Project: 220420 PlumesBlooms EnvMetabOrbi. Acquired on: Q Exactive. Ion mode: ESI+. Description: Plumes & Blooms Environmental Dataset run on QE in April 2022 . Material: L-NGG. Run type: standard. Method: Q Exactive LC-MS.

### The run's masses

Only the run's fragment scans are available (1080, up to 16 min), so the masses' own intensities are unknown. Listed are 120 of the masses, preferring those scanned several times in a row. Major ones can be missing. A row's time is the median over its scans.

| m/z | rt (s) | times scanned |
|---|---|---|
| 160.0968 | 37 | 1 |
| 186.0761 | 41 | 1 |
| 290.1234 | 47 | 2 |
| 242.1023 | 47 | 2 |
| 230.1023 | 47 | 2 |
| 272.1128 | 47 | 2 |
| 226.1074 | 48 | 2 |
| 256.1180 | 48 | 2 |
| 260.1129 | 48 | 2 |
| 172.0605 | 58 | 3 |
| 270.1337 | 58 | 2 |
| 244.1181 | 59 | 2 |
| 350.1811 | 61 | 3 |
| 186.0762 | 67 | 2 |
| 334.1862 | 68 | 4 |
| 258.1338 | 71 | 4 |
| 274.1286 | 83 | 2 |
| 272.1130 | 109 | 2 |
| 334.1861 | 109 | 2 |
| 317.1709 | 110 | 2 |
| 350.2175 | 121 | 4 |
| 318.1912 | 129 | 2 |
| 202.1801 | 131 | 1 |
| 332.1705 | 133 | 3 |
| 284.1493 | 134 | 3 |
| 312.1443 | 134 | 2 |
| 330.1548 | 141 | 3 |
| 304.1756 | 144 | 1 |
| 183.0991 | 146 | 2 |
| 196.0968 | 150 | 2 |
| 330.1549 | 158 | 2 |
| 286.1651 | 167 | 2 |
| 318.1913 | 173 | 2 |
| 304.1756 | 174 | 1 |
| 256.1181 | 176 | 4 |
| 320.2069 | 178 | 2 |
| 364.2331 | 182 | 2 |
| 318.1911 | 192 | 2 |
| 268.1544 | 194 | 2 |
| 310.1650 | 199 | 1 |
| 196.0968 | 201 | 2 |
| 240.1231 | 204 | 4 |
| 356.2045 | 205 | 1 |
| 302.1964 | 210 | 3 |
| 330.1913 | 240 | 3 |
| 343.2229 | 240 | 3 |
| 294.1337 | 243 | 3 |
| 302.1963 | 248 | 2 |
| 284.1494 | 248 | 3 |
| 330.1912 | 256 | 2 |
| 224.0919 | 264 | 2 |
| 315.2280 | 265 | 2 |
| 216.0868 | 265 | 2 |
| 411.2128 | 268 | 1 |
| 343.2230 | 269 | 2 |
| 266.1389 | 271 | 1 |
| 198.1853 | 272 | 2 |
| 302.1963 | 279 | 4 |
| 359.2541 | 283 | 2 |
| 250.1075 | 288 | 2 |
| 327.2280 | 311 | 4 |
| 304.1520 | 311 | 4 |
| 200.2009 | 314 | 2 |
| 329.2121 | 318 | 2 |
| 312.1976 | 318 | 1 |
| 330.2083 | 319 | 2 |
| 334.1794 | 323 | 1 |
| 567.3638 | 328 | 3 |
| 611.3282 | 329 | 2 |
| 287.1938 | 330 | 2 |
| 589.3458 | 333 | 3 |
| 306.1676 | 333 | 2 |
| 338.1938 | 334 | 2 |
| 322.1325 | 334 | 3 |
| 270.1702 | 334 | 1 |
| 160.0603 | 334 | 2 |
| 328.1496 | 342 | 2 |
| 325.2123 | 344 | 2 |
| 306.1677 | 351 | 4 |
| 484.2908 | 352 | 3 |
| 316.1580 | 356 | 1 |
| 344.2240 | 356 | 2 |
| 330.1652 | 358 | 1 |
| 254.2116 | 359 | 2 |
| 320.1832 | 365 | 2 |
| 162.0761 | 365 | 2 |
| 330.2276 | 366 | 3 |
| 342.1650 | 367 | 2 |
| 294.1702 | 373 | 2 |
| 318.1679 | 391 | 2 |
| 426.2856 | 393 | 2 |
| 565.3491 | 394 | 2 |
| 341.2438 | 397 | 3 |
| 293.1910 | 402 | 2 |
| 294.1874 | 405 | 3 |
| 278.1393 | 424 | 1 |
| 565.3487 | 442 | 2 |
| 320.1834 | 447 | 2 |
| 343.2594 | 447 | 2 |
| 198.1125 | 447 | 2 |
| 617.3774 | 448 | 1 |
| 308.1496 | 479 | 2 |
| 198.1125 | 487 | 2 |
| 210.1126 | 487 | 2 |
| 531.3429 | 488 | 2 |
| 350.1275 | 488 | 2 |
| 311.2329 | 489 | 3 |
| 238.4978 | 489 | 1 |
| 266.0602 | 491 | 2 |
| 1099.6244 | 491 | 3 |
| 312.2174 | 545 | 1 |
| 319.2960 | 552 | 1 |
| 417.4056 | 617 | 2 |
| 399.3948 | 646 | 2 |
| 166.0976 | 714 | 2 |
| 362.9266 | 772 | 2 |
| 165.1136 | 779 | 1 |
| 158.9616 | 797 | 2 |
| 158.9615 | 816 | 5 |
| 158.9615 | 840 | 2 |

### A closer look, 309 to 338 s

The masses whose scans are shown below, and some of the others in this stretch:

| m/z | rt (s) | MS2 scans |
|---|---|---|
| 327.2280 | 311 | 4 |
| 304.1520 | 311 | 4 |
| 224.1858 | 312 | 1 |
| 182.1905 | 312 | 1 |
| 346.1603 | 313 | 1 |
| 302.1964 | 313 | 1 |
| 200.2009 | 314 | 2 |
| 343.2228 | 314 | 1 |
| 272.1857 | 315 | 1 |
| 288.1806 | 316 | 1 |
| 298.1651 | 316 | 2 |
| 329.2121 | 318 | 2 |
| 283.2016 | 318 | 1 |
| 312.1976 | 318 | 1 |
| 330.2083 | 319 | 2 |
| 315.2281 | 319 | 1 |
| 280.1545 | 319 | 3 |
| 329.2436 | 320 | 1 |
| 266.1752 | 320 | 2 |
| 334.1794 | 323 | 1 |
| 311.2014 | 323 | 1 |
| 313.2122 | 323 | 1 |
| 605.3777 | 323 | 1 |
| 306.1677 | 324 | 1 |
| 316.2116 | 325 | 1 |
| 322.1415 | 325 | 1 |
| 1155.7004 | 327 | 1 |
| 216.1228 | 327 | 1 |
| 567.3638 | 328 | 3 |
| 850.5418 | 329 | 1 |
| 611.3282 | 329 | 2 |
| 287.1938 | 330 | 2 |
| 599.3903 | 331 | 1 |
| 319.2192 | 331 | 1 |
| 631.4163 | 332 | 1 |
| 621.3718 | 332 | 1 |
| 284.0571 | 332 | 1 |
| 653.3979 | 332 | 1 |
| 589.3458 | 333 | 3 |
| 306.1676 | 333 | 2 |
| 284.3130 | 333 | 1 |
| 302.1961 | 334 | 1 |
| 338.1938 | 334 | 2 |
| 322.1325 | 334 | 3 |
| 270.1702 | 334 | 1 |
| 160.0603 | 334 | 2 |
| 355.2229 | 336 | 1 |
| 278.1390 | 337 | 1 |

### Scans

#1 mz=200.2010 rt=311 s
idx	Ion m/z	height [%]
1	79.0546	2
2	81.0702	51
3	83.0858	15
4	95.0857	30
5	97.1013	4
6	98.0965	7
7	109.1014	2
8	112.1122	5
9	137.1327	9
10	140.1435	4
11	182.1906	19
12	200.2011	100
C12H26NO+; most likely C12H25NO as [M+H]+. No structure assigned. Confidence 0.96.
Annotated peaks:
  200.2011 = precursor
  182.1906 = C12H24N+ loss of H2O
  140.1435 = C9H18N+ loss of C3H8O
  137.1327 = C10H17+
  112.1122 = C7H14N+ loss of C5H12O
  109.1014 = C8H13+
  98.0965 = C6H12N+
  97.1013 = C7H13+
  95.0857 = C7H11+
  83.0858 = C6H11+
  81.0702 = C6H9+

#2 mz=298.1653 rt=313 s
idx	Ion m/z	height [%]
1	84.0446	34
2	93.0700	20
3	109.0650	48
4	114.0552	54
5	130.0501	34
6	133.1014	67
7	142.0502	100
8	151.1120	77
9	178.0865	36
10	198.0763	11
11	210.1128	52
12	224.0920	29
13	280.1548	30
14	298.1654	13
Ion formula C15H24NO5+; adduct and structure open. Confidence 1.00.
Annotated peaks:
  298.1654 = precursor
  280.1548 = C15H22NO4+ loss of H2O
  224.0920 = C11H14NO4+ loss of C4H10O
  210.1128 = C11H16NO3+ loss of C4H8O2
  198.0763 = C9H12NO4+
  178.0865 = C10H12NO2+
  151.1120 = C10H15O+
  133.1014 = C10H13+
  114.0552 = C5H8NO2+
  109.0650 = C7H9O+
  93.0700 = C7H9+
  84.0446 = C4H6NO+

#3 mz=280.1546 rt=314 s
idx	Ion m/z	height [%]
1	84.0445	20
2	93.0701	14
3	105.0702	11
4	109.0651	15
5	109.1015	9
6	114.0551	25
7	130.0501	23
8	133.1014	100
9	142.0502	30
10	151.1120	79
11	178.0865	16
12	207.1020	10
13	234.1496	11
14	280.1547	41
Ion formula C15H22NO4+; adduct and structure open. Confidence 1.00.
Annotated peaks:
  280.1547 = precursor
  234.1496 = C14H20NO2+ loss of CH2O2
  207.1020 = C12H15O3+ loss of C3H7NO
  178.0865 = C10H12NO2+
  151.1120 = C10H15O+
  133.1014 = C10H13+
  114.0551 = C5H8NO2+
  109.1015 = C8H13+
  109.0651 = C7H9O+
  105.0702 = C8H9+
  93.0701 = C7H9+
  84.0445 = C4H6NO+

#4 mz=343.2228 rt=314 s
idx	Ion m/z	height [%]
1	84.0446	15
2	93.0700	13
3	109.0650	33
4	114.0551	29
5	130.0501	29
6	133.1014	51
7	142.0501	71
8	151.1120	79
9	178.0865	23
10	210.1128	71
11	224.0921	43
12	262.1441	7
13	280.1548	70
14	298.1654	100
Tentative composition C17H31N2O5+. Confidence 0.77.
Annotated peaks:
  298.1654 = C15H24NO5+ loss of C2H7N
  280.1548 = C15H22NO4+
  262.1441 = C15H20NO3+
  210.1128 = C11H16NO3+
  178.0865 = C10H12NO2+
  151.1120 = C10H15O+
  133.1014 = C10H13+
  114.0551 = C5H8NO2+
  109.0650 = C7H9O+
  93.0700 = C7H9+
  84.0446 = C4H6NO+

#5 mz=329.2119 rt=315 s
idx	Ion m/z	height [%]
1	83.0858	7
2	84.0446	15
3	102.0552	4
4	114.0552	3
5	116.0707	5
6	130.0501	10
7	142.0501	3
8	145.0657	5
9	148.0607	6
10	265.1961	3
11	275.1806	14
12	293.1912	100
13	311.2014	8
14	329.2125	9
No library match. Formula: undetermined. Mass differences fit 2 H2O to 293.1912, 3 H2O to 275.1806. By mass alone: 84.0446 C4H6NO+, 83.0858 C6H11+.

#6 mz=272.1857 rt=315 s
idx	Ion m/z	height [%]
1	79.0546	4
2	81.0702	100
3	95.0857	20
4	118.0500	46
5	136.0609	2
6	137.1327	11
Ion formula C14H26NO4+; adduct and structure open. Confidence 0.93.
Annotated peaks:
  137.1327 = C10H17+
  118.0500 = C4H8NO3+
  95.0857 = C7H11+
  81.0702 = C6H9+
  79.0546 = C6H7+

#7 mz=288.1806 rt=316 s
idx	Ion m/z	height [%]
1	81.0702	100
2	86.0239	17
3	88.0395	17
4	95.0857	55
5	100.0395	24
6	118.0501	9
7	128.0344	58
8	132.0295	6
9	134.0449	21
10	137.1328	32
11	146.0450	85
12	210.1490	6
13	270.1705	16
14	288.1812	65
C14H26NO5+; most likely C14H25NO5 as [M+H]+. No structure assigned. Confidence 0.99.
Annotated peaks:
  288.1812 = precursor
  270.1705 = C14H24NO4+ loss of H2O
  210.1490 = C12H20NO2+ loss of C2H6O3
  146.0450 = C5H8NO4+
  137.1328 = C10H17+
  134.0449 = C4H8NO4+
  132.0295 = C4H6NO4+
  128.0344 = C5H6NO3+
  118.0501 = C4H8NO3+
  100.0395 = C4H6NO2+
  95.0857 = C7H11+
  88.0395 = C3H6NO2+
  86.0239 = C3H4NO2+
  81.0702 = C6H9+

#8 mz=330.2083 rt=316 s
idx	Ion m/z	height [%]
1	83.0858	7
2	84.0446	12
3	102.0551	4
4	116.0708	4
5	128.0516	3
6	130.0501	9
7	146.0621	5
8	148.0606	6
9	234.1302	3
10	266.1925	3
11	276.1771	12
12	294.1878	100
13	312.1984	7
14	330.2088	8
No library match. Formula: undetermined. Mass differences fit 2 H2O to 294.1878, 3 H2O to 276.1771. By mass alone: 84.0446 C4H6NO+, 83.0858 C6H11+.

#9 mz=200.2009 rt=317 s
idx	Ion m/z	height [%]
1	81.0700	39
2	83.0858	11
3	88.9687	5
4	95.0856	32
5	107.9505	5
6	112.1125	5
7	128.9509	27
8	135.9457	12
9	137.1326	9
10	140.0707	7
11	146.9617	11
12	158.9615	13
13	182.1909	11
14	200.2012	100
Ion formula C12H26NO+; adduct and structure open. Confidence 0.94.
Annotated peaks:
  200.2012 = precursor
  182.1909 = C12H24N+ loss of H2O
  137.1326 = C10H17+
  112.1125 = C7H14N+ loss of C5H12O
  95.0856 = C7H11+
  83.0858 = C6H11+
  81.0700 = C6H9+

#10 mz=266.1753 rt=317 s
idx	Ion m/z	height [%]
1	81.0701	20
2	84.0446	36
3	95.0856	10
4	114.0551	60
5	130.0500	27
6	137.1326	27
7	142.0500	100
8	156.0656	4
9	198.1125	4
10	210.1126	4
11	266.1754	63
Ion formula C15H24NO3+; adduct and structure open. Confidence 1.00.
Annotated peaks:
  266.1754 = precursor
  198.1125 = C10H16NO3+ loss of C5H8
  156.0656 = C7H10NO3+
  137.1326 = C10H17+
  114.0551 = C5H8NO2+
  95.0856 = C7H11+
  84.0446 = C4H6NO+
  81.0701 = C6H9+

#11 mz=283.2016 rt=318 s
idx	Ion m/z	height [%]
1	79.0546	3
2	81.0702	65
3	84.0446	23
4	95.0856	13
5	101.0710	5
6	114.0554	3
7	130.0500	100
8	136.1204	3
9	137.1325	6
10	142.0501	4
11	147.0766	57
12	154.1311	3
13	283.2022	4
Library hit: CC(C)=CCCC(C)=CCNC(CCC(N)=O)C(=O)O; C15H26N2O3; [M+H]+. No standard was run, so an isomer is possible.
Annotated peaks:
  283.2022 = precursor
  147.0766 = C5H11N2O3+ (piece *NC(CCC(N)=O)C(=O)O)
  137.1325 = C10H17+ (piece *CC=C(C)CCC=C(C)C)
  114.0554 = C5H8NO2+
  101.0710 = C4H9N2O+
  95.0856 = C7H11+
  84.0446 = C4H6NO+
  81.0702 = C6H9+
  79.0546 = C6H7+

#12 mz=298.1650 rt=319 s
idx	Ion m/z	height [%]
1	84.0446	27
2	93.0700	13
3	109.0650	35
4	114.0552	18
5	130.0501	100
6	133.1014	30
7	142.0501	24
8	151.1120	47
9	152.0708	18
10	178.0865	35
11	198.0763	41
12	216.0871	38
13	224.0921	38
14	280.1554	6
Ion formula C15H24NO5+; adduct and structure open. Confidence 1.00.
Annotated peaks:
  280.1554 = C15H22NO4+ loss of H2O
  224.0921 = C11H14NO4+ loss of C4H10O
  216.0871 = C9H14NO5+ loss of C6H10
  198.0763 = C9H12NO4+
  178.0865 = C10H12NO2+
  152.0708 = C8H10NO2+
  151.1120 = C10H15O+
  133.1014 = C10H13+
  114.0552 = C5H8NO2+
  109.0650 = C7H9O+
  93.0700 = C7H9+
  84.0446 = C4H6NO+

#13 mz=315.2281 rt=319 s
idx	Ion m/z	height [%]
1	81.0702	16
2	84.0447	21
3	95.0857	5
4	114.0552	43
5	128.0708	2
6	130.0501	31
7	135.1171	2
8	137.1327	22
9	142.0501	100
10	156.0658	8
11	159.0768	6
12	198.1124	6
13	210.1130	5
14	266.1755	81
Ion formula C16H31N2O4+; adduct and structure open. Confidence 0.96. Class: Carboxylic acids and derivatives.
Annotated peaks:
  266.1755 = C15H24NO3+
  198.1124 = C10H16NO3+
  159.0768 = C6H11N2O3+
  156.0658 = C7H10NO3+
  137.1327 = C10H17+
  114.0552 = C5H8NO2+
  95.0857 = C7H11+
  84.0447 = C4H6NO+
  81.0702 = C6H9+

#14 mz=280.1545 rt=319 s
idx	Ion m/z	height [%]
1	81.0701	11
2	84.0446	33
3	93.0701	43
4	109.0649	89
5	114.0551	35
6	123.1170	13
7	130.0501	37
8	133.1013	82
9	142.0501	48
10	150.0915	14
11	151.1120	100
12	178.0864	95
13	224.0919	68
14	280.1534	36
Ion formula C15H22NO4+; adduct and structure open. Confidence 1.00.
Annotated peaks:
  280.1534 = precursor
  224.0919 = C11H14NO4+ loss of C4H8
  178.0864 = C10H12NO2+
  151.1120 = C10H15O+
  150.0915 = C9H12NO+
  133.1013 = C10H13+
  123.1170 = C9H15+
  114.0551 = C5H8NO2+
  109.0649 = C7H9O+
  93.0701 = C7H9+
  84.0446 = C4H6NO+
  81.0701 = C6H9+

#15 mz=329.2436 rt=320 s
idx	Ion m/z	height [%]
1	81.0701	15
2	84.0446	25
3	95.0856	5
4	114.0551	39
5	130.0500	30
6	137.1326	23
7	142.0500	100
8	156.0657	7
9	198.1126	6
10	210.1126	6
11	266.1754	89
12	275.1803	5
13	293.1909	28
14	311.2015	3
C17H33N2O4+; most likely C17H29NO4 as [M+NH4]+. No structure assigned. Confidence 0.83.
Annotated peaks:
  266.1754 = C15H24NO3+
  198.1126 = C10H16NO3+
  156.0657 = C7H10NO3+
  137.1326 = C10H17+
  114.0551 = C5H8NO2+
  95.0856 = C7H11+
  84.0446 = C4H6NO+
  81.0701 = C6H9+

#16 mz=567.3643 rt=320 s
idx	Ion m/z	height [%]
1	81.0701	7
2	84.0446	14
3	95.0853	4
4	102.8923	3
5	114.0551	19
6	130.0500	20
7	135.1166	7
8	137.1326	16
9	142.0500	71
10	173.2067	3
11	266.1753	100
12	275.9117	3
Tentative composition C30H51N2O8+. Confidence 0.68.
Annotated peaks:
  266.1753 = C15H24NO3+
  137.1326 = C10H17+
  135.1166 = C10H15+
  114.0551 = C5H8NO2+
  84.0446 = C4H6NO+
  81.0701 = C6H9+

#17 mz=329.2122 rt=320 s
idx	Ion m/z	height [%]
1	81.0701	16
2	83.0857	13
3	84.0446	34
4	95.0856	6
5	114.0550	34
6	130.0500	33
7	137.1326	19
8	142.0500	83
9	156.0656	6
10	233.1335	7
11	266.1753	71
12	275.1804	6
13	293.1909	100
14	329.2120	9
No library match. Formula: undetermined. Mass differences fit 2 H2O to 293.1909. By mass alone: 137.1326 C10H17+, 114.0550 C5H8NO2+, 95.0856 C7H11+, 84.0446 C4H6NO+, 83.0857 C6H11+, 81.0701 C6H9+. Commonly read as 84.0446 (glutamate or glutamine fragment), though other structures fit.

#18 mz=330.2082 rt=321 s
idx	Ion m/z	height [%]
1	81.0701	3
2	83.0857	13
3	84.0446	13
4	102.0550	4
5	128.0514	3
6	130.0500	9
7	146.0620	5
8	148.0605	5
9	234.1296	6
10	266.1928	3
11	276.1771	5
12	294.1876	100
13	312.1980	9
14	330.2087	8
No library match. Formula: undetermined. Mass differences fit 2 H2O to 294.1876. By mass alone: 84.0446 C4H6NO+, 83.0857 C6H11+.

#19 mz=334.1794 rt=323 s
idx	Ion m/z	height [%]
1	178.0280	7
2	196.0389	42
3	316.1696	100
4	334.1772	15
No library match. Candidate ion formulas, none certain: C22H24NO2+ 0.73; C14H28N3O4S+ 0.27. Top candidate: [M+H]+ of C22H23NO2. Mass differences fit H2O to 316.1696.

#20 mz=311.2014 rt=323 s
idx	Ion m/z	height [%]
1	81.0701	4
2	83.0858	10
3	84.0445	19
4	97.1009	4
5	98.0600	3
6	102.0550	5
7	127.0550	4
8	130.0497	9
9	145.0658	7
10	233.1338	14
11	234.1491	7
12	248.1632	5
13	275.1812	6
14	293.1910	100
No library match. Formula: undetermined. Mass differences fit H2O to 293.1910. By mass alone: 84.0445 C4H6NO+, 83.0858 C6H11+. Commonly read as 84.0445 (glutamate or glutamine fragment), though other structures fit.

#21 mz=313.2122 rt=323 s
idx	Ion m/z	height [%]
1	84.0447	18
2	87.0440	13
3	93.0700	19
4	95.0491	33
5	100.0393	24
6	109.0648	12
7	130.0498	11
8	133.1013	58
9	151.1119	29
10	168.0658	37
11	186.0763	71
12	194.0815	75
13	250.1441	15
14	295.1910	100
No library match. Formula: undetermined. By mass alone: 168.0658 C8H10NO3+, 151.1119 C10H15O+, 133.1013 C10H13+, 109.0648 C7H9O+, 100.0393 C4H6NO2+, 95.0491 C6H7O+, 93.0700 C7H9+, 87.0440 C4H7O2+, 84.0447 C4H6NO+. Commonly read as 84.0447 (glutamate or glutamine fragment), though other structures fit.

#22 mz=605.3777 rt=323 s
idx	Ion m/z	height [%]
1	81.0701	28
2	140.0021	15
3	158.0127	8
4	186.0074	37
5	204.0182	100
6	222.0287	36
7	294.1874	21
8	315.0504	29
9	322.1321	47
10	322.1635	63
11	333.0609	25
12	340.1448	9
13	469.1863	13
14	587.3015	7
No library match. Formula: undetermined. By mass alone: 81.0701 C6H9+.

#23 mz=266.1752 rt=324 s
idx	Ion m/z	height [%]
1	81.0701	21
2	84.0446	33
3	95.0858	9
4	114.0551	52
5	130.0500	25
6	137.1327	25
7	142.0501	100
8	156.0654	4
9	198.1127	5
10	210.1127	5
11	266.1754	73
Ion formula C15H24NO3+; adduct and structure open. Confidence 1.00.
Annotated peaks:
  266.1754 = precursor
  210.1127 = C11H16NO3+ loss of C4H8
  198.1127 = C10H16NO3+ loss of C5H8
  137.1327 = C10H17+
  114.0551 = C5H8NO2+
  95.0858 = C7H11+
  84.0446 = C4H6NO+
  81.0701 = C6H9+

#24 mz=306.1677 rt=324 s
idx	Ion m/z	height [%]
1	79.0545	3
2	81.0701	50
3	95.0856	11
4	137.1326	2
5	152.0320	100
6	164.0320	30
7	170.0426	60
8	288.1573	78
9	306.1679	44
[M+Na]+ of C15H25NO4, probably N-geranyl-L-glutamic acid, CC(C)=CCCC(C)=CCNC(CCC(=O)O)C(=O)O. Confidence 0.78.
Annotated peaks:
  306.1679 = precursor
  288.1573 = C15H23NNaO3+ loss of H2O
  170.0426 = C5H9NNaO4+
  164.0320 = C6H7NNaO3+
  152.0320 = C5H7NNaO3+
  95.0856 = C7H11+
  81.0701 = C6H9+
Ranked candidates for C15H25NO4 [M+Na]+:
  78% N-geranyl-L-glutamic acid, CC(C)=CCCC(C)=CCNC(CCC(=O)O)C(=O)O
  16% CCCCCC=CC=CCNC(CCC(=O)O)C(=O)O
  6% none of these

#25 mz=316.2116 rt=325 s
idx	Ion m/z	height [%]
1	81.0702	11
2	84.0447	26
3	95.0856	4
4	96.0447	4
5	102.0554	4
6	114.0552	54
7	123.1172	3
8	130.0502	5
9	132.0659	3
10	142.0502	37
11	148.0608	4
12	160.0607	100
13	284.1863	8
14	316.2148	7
C16H30NO5+; most likely C16H29NO5 as [M+H]+. No structure assigned. Confidence 0.96. Class: Carboxylic acids and derivatives.
Annotated peaks:
  316.2148 = precursor
  284.1863 = C15H26NO4+ loss of CH4O
  160.0607 = C6H10NO4+
  148.0608 = C5H10NO4+
  114.0552 = C5H8NO2+
  102.0554 = C4H8NO2+
  84.0447 = C4H6NO+
  81.0702 = C6H9+

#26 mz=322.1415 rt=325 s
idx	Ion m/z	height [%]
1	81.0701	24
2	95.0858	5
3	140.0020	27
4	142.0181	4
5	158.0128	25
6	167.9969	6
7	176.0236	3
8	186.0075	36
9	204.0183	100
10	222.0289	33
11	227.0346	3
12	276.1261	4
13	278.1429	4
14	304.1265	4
Appears at about the same time as scan 24, and together they fit one molecule, C15H25NO4, as [M+Na]+ there and [M+K]+ here. [M+K]+ of C15H25NO4; best candidate, uncertain: N-geranyl-L-glutamic acid, CC(C)=CCCC(C)=CCNC(CCC(=O)O)C(=O)O. This ion alone may not settle the call. Confidence 0.54.
Annotated peaks:
  222.0289 = C9H11KO4+•
  204.0183 = C9H9KO3+•
  158.0128 = C8H7KO+•
  140.0020 = C8H5K+•
  95.0858 = C7H11+
  81.0701 = C6H9+

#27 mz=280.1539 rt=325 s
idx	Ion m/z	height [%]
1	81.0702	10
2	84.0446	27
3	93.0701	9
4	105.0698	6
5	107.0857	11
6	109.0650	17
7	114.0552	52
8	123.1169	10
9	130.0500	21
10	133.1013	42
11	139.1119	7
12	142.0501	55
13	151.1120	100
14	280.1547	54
Ion formula C15H22NO4+; adduct and structure open. Confidence 1.00.
Annotated peaks:
  280.1547 = precursor
  151.1120 = C10H15O+
  139.1119 = C9H15O+
  133.1013 = C10H13+
  123.1169 = C9H15+
  114.0552 = C5H8NO2+
  109.0650 = C7H9O+
  107.0857 = C8H11+
  105.0698 = C8H9+
  93.0701 = C7H9+
  84.0446 = C4H6NO+
  81.0702 = C6H9+

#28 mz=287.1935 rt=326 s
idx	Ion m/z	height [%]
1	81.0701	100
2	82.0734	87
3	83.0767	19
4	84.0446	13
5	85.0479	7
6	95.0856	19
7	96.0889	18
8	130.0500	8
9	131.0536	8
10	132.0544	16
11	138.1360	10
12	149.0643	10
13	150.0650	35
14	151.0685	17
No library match. Formula: undetermined. By mass alone: 84.0446 C4H6NO+, 81.0701 C6H9+.

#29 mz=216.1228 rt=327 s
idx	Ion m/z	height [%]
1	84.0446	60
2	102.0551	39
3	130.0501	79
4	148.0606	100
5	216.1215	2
C10H18NO4+; most likely C10H17NO4 as [M+H]+. No structure assigned. Confidence 1.00. Class: Carboxylic acids and derivatives.
Annotated peaks:
  216.1215 = precursor
  148.0606 = C5H10NO4+ loss of C5H8
  102.0551 = C4H8NO2+
  84.0446 = C4H6NO+
Ranked candidates for C10H17NO4 [M+H]+:
  13% 2-(3-methylbut-2-enylamino)pentanedioic acid, CC(C)=CCNC(CCC(=O)O)C(=O)O
  87% none of these

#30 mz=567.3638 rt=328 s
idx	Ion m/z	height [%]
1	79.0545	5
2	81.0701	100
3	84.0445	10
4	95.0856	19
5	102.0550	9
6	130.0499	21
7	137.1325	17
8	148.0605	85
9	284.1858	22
Elutes with scan 24, and together they fit one molecule, C15H25NO4, as [M+Na]+ there and [2M+H]+ here. That would make the ion C30H51N2O8+.
Annotated peaks:
  284.1858 = C15H26NO4+
  148.0605 = C5H10NO4+
  137.1325 = C10H17+
  102.0550 = C4H8NO2+
  95.0856 = C7H11+
  84.0445 = C4H6NO+
  81.0701 = C6H9+
  79.0545 = C6H7+

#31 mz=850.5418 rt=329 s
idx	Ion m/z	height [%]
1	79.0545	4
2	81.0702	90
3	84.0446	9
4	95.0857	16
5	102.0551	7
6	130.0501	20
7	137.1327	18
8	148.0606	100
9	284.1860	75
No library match. Formula: undetermined. By mass alone: 148.0606 C5H10NO4+, 137.1327 C10H17+, 102.0551 C4H8NO2+, 95.0857 C7H11+, 84.0446 C4H6NO+, 81.0702 C6H9+.

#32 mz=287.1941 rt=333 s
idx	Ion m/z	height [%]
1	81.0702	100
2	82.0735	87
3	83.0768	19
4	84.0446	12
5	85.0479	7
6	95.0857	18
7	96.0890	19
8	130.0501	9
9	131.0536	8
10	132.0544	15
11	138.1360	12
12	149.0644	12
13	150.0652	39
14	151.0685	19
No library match. Formula: undetermined. By mass alone: 84.0446 C4H6NO+, 81.0702 C6H9+.

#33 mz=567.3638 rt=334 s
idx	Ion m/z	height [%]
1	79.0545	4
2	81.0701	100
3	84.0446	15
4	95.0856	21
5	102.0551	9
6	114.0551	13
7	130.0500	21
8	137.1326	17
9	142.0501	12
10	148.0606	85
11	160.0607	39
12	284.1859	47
Elutes with scan 24, and together they fit one molecule, C15H25NO4, as [M+Na]+ there and [2M+H]+ here. The ion is then C30H51N2O8+.
Annotated peaks:
  284.1859 = C15H26NO4+
  160.0607 = C6H10NO4+
  148.0606 = C5H10NO4+
  137.1326 = C10H17+
  114.0551 = C5H8NO2+
  102.0551 = C4H8NO2+
  95.0856 = C7H11+
  84.0446 = C4H6NO+
  81.0701 = C6H9+

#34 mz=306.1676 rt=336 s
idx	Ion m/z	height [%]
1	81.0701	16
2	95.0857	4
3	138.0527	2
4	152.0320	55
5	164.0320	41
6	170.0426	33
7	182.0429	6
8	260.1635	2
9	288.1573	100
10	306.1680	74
[M+Na]+ of C15H25NO4, probably N-geranyl-L-glutamic acid, CC(C)=CCCC(C)=CCNC(CCC(=O)O)C(=O)O. Confidence 0.78.
Annotated peaks:
  306.1680 = precursor
  288.1573 = C15H23NNaO3+ loss of H2O
  182.0429 = C6H9NNaO4+
  170.0426 = C5H9NNaO4+
  164.0320 = C6H7NNaO3+
  152.0320 = C5H7NNaO3+
  95.0857 = C7H11+
  81.0701 = C6H9+
Ranked candidates for C15H25NO4 [M+Na]+:
  78% N-geranyl-L-glutamic acid, CC(C)=CCCC(C)=CCNC(CCC(=O)O)C(=O)O
  16% CCCCCC=CC=CCNC(CCC(=O)O)C(=O)O
  6% none of these

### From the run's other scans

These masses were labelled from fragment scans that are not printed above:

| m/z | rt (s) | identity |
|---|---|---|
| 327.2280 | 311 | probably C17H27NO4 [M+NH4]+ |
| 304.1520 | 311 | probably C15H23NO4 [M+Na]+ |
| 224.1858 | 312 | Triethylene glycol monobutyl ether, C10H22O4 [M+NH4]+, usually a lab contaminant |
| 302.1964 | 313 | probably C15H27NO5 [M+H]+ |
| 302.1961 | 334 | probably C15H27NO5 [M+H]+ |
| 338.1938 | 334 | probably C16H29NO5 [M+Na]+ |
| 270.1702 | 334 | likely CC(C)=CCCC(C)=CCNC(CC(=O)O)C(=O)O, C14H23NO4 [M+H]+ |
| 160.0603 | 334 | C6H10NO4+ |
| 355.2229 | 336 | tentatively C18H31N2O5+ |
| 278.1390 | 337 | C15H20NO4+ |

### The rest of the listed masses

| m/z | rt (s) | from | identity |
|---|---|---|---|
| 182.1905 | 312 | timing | probably [M+H-H2O]+ of the molecule that gives 200.2009 (C12H25NO) |
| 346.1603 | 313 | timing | probably [M+2Na-H]+ of the molecule that gives 302.1964 (C15H27NO5) |
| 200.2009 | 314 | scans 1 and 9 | probably C12H25NO [M+H]+ |
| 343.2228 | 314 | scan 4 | tentatively C17H31N2O5+ |
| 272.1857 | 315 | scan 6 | C14H26NO4+ |
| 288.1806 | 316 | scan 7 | probably C14H25NO5 [M+H]+ |
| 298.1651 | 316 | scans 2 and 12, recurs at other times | C15H24NO5+ (perhaps background, or a peak's tail) |
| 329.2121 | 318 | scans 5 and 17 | no label |
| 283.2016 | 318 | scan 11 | putatively CC(C)=CCCC(C)=CCNC(CCC(N)=O)C(=O)O, C15H26N2O3 [M+H]+ |
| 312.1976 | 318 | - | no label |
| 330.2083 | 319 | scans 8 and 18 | no label |
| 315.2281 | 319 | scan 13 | C16H31N2O4+ |
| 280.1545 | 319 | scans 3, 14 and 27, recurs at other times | C15H22NO4+ (perhaps background, or a peak's tail) |
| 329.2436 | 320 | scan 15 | probably C17H29NO4 [M+NH4]+ |
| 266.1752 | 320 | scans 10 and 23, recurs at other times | C15H24NO3+ (perhaps background, or a peak's tail) |
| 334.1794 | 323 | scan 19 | no label |
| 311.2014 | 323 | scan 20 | no label |
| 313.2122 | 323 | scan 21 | no label |
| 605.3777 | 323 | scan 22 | no label |
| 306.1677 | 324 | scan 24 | likely N-geranyl-L-glutamic acid, C15H25NO4 [M+Na]+ |
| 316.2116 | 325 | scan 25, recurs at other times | probably C16H29NO5 [M+H]+ (perhaps background, or a peak's tail) |
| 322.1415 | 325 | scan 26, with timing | probably [M+K]+ of the molecule that gives 306.1677 (likely N-geranyl-L-glutamic acid) |
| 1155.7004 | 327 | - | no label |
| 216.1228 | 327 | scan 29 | probably C10H17NO4 [M+H]+ |
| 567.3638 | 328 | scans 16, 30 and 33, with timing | probably [2M+H]+ of the molecule that gives 306.1676 (likely N-geranyl-L-glutamic acid) |
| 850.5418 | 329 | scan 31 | no label |
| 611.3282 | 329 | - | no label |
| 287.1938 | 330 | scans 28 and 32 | no label |
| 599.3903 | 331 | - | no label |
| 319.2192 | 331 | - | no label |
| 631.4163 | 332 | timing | probably [2M+H]+ of the molecule that gives 338.1938 (C16H29NO5) |
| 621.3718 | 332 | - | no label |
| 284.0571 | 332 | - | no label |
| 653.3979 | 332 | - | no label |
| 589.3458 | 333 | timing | probably [2M+Na]+ of the molecule that gives 306.1676 (likely N-geranyl-L-glutamic acid) |
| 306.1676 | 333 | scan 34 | likely N-geranyl-L-glutamic acid, C15H25NO4 [M+Na]+ |
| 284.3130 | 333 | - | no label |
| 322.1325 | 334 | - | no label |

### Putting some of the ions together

- At 313 s, 2 masses probably come from one molecule, C15H27NO5: 302.1964 [M+H]+ and 346.1603 [M+2Na-H]+.
- At 314 s, 2 masses probably come from one molecule, C12H25NO: 200.2009 [M+H]+ and 182.1905 [M+H-H2O]+.
- At 324 s, 2 masses probably come from one molecule, likely N-geranyl-L-glutamic acid (C15H25NO4): 306.1677 [M+Na]+ and 322.1415 [M+K]+.
- At 333 s, 3 masses probably come from one molecule, likely N-geranyl-L-glutamic acid (C15H25NO4): 306.1676 [M+Na]+, 567.3638 [2M+H]+ and 589.3458 [2M+Na]+.
- At 334 s, 2 masses probably come from one molecule, C16H29NO5: 338.1938 [M+Na]+ and 631.4163 [2M+H]+.